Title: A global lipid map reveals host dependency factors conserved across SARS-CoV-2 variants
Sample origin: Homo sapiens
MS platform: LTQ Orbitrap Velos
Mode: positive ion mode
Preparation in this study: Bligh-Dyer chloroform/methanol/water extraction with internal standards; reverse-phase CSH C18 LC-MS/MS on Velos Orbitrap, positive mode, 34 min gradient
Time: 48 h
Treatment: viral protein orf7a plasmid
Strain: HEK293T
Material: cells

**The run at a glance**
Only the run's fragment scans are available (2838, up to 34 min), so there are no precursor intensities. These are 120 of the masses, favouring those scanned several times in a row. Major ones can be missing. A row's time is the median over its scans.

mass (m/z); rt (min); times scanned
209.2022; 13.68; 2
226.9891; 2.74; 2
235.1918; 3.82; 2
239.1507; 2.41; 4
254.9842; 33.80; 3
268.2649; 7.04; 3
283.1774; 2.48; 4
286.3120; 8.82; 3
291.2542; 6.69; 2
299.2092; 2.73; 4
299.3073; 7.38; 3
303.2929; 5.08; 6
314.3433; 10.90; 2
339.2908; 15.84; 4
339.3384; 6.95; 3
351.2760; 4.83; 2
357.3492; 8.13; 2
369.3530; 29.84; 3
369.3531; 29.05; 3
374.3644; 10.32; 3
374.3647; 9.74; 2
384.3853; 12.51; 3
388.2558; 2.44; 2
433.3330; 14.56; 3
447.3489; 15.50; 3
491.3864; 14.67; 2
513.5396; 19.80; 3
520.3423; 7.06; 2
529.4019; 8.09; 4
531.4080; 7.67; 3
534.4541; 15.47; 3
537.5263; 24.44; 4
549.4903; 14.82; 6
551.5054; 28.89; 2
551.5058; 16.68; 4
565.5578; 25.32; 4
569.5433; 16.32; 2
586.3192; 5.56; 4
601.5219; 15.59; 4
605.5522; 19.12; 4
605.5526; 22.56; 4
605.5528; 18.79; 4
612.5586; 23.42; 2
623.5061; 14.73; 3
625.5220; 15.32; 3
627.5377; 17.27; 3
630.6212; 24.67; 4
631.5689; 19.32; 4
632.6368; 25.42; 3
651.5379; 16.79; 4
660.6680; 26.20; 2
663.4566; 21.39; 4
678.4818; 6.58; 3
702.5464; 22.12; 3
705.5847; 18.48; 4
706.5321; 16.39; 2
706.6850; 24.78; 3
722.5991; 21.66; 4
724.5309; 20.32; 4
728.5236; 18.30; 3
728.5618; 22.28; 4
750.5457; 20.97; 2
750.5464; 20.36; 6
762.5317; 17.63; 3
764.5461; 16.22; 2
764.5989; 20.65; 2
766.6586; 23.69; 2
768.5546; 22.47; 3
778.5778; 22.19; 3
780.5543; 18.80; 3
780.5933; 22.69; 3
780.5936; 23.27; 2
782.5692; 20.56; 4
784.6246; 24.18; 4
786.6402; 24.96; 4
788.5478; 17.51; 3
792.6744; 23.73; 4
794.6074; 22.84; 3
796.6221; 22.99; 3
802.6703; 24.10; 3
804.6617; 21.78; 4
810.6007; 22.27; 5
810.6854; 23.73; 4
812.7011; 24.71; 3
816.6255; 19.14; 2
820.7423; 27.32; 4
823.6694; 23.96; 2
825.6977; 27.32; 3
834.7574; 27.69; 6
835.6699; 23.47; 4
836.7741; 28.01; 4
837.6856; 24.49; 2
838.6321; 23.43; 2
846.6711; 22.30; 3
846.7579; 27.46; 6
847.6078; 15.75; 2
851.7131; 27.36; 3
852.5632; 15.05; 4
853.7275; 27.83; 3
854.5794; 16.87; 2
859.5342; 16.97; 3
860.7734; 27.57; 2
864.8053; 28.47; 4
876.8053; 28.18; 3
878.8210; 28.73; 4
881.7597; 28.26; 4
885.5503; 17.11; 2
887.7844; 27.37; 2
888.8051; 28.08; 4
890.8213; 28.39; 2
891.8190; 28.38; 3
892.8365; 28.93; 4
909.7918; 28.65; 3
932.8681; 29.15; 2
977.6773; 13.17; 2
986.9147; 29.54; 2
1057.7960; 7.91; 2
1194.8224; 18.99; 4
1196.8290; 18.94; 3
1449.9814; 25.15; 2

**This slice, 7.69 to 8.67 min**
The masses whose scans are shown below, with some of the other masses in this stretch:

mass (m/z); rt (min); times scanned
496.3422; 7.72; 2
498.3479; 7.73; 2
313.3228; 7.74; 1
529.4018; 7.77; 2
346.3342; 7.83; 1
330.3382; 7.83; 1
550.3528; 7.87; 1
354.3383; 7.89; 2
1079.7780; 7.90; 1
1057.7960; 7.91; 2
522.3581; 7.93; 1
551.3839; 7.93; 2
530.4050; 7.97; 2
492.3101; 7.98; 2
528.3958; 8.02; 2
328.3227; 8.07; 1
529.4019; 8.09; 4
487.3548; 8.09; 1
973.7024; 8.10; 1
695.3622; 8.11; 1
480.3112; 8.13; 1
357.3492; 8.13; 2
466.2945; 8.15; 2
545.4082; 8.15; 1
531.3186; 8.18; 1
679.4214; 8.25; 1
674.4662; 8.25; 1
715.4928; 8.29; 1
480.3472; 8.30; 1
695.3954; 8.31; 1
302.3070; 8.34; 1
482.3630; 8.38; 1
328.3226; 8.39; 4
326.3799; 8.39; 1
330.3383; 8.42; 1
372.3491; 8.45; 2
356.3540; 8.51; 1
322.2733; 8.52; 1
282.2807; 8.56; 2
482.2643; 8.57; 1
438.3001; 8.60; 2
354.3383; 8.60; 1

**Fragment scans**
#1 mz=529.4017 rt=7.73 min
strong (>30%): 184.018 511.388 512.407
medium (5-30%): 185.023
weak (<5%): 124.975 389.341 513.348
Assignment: Ion formula probably C32H53N2O4+. A better scan would help confirm this. Some main peaks are unassigned, so the spectrum may be mixed.

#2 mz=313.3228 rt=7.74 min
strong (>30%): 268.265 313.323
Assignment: Likely formula C19H40N2O ([M+H]+, ion C19H41N2O+). A better scan would help confirm this. Estimated probability 0.83.
Assigned peaks:
  268.265 C17H34NO+
  313.323 C19H41N2O+ precursor
Possible structures for C19H40N2O [M+H]+ (probability):
  N-[3-(dimethylamino)propyl]tetradecanamide, CCCCCCCCCCCCCC(=O)NCCCN(C)C, p=35%
  N-[3-(dimethylamino)propyl]-2-hexyloctanamide, CCCCCCC(CCCCCC)C(=O)NCCCN(C)C, p=6%
  N-[2-(dimethylamino)ethyl]-N-methyltetradecanamide, CCCCCCCCCCCCCC(=O)N(C)CCN(C)C, p=4%
  N-[2-(dimethylamino)ethyl]pentadecanamide, CCCCCCCCCCCCCCC(=O)NCCN(C)C, p=3%
  other, p=52%

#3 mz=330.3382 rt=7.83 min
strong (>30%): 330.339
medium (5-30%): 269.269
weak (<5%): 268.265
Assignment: Ion formula C20H44NO2+; adduct and structure open. A better scan would help confirm this.

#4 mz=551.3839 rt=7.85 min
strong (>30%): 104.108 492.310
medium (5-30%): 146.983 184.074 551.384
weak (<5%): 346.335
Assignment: Ion formula probably C32H52N2NaO4+. Another ion of the same compound would help confirm this. Estimated probability 0.76.
Assigned peaks:
  104.108 C5H14NO+
  492.310 C29H43NNaO4+
  551.384 C32H52N2NaO4+ precursor

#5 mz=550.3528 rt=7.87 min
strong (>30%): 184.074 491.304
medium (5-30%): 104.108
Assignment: Likely formula C27H52NO8P ([M+H]+, ion C27H53NO8P+). Estimated probability 0.85.
Assigned peaks:
  104.108 C5H14NO+
  184.074 C5H15NO4P+
Possible structures for C27H53NO8P [M+H]+ (probability):
  CCCCCCCCC=CCCCCCCCC(=O)OCC(COP(=O)(O)OCC[N+](C)(C)C)OC=O, p=18%
  CCCCCCCCC=CCCCCCCCC(=O)OC(COC=O)COP(=O)(O)OCC[N+](C)(C)C, p=6%
  other, p=76%

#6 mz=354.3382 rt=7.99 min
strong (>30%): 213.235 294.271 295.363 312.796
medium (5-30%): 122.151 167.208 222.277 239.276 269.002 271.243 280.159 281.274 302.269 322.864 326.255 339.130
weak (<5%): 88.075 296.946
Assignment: Ion formula probably C22H44NO2+. A better scan would help confirm this. Some main peaks are unassigned, so the spectrum may be mixed.

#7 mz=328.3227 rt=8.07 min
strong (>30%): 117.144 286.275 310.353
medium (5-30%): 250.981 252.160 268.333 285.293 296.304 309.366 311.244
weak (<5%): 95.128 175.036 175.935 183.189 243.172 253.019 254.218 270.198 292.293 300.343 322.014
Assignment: Ion formula probably C20H42NO2+. Some main peaks are unassigned, so the spectrum may be mixed.

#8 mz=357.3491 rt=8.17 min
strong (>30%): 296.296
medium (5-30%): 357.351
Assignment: Likely formula C21H44N2O2 ([M+H]+, ion C21H45N2O2+). A better scan would help confirm this. Estimated probability 0.91.
Assigned peaks:
  296.296 C19H38NO+
  357.351 C21H45N2O2+ precursor
Possible structures for C21H44N2O2 [M+H]+ (probability):
  3-(hexadecanoylamino)-N,N-dimethylpropan-1-amine oxide, CCCCCCCCCCCCCCCC(=O)NCCC[N+](C)(C)[O-], p=45%
  other, p=55%

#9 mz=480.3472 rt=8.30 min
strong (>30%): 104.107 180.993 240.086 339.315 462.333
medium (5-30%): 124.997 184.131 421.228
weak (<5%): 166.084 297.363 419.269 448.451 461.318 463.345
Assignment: Likely formula C24H50NO6P ([M+H]+, ion C24H51NO6P+).

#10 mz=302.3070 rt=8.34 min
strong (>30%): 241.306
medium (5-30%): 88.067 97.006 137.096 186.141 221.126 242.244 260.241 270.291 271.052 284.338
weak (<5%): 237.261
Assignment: Ion formula probably C18H40NO2+. Some main peaks are unassigned, so the spectrum may be mixed.

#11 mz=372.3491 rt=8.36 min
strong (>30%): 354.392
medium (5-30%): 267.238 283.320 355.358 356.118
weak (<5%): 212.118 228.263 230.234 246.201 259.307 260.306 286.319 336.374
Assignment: Ion formula probably C22H46NO3+. Some main peaks are unassigned, so the spectrum may be mixed.

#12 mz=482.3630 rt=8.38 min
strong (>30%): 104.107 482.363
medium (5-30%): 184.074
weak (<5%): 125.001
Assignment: Likely the lipid LPC O-16:0 (C24H52NO6P, [M+H]+). Estimated probability 0.84.
Assigned peaks:
  104.107 C5H14NO+
  184.074 C5H15NO4P+
  482.363 C24H53NO6P+ precursor

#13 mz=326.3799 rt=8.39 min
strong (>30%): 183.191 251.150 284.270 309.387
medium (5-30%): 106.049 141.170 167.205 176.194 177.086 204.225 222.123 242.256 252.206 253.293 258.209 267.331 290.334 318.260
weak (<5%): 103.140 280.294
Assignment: Ion formula probably C22H48N+. A better scan would help confirm this. Some main peaks are unassigned, so the spectrum may be mixed.

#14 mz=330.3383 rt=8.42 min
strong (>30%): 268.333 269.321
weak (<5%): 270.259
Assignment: Ion formula C20H44NO2+; adduct and structure open. A better scan would help confirm this.

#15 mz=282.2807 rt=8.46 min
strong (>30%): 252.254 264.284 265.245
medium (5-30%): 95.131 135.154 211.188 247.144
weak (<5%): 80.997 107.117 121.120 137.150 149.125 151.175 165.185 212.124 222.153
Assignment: Ion formula probably C18H36NO+. A better scan would help confirm this. Some main peaks are unassigned, so the spectrum may be mixed.

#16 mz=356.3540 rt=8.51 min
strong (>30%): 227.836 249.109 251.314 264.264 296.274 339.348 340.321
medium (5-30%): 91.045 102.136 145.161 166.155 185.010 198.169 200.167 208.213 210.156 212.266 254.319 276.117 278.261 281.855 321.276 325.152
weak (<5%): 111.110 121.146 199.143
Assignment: Ion formula C22H46NO2+; adduct and structure open.

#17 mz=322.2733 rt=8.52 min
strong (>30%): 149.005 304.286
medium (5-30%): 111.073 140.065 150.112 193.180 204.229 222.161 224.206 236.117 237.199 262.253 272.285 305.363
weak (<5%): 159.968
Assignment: Ion formula C18H37NNaO2+; adduct and structure open. Another ion of the same compound would help confirm this. Some main peaks are unassigned, so the spectrum may be mixed.

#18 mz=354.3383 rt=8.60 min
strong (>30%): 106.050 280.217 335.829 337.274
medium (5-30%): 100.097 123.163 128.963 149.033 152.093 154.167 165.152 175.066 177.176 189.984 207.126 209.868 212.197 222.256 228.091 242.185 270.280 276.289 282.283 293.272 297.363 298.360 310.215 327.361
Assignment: Ion formula probably C22H44NO2+. Some main peaks are unassigned, so the spectrum may be mixed.

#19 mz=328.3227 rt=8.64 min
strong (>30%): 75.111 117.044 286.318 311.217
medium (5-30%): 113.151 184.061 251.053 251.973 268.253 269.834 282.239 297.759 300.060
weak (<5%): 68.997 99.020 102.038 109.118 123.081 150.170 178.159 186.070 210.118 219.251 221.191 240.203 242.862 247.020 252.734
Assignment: Ion formula probably C20H42NO2+. Some main peaks are unassigned, so the spectrum may be mixed.

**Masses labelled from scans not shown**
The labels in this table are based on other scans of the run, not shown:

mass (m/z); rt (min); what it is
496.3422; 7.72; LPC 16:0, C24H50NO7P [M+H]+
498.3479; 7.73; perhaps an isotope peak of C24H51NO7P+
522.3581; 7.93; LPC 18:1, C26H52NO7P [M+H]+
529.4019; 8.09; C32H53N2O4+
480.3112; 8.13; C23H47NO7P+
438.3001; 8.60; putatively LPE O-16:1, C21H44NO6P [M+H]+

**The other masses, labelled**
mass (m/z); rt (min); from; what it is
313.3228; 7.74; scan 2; probably C19H40N2O [M+H]+
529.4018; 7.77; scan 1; tentatively C32H53N2O4+ (the spectrum may be mixed)
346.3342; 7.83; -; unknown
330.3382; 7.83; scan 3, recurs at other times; probably C20H44NO2+ (perhaps background, or a peak's tail)
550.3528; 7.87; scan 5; probably C27H52NO8P [M+H]+
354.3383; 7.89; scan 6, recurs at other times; tentatively C22H44NO2+ (the spectrum may be mixed) (perhaps background, or a peak's tail)
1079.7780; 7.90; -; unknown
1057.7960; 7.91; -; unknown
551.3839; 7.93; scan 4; tentatively C32H52N2NaO4+
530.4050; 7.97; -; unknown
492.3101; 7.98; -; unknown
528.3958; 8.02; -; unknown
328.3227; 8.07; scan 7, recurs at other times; tentatively C20H42NO2+ (the spectrum may be mixed) (perhaps background, or a peak's tail)
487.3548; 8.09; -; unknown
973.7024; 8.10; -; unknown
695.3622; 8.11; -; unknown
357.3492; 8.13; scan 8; probably C21H44N2O2 [M+H]+
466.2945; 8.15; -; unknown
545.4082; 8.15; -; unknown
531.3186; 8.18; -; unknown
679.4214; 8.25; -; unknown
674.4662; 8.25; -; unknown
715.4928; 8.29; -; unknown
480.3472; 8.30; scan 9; probably C24H50NO6P [M+H]+
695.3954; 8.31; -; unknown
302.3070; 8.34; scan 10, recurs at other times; tentatively C18H40NO2+ (the spectrum may be mixed) (perhaps background, or a peak's tail)
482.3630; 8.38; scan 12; likely LPC O-16:0, C24H52NO6P [M+H]+
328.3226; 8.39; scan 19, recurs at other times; tentatively C20H42NO2+ (the spectrum may be mixed) (perhaps background, or a peak's tail)
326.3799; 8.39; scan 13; tentatively C22H48N+ (the spectrum may be mixed)
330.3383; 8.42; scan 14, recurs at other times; probably C20H44NO2+ (perhaps background, or a peak's tail)
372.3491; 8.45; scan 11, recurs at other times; tentatively C22H46NO3+ (the spectrum may be mixed) (perhaps background, or a peak's tail)
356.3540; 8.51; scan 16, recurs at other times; probably C22H46NO2+ (perhaps background, or a peak's tail)
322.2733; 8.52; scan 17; probably C18H37NNaO2+ (the spectrum may be mixed)
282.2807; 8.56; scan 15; tentatively C18H36NO+ (the spectrum may be mixed)
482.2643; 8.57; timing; probably [M+2Na-H]+ of the molecule that gives 438.3001 (putatively LPE O-16:1)
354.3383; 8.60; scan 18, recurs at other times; tentatively C22H44NO2+ (the spectrum may be mixed) (perhaps background, or a peak's tail)

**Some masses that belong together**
- At 8.60 min, 2 masses probably come from one molecule, putatively LPE O-16:1 (C21H44NO6P): 438.3001 [M+H]+ and 482.2643 [M+2Na-H]+.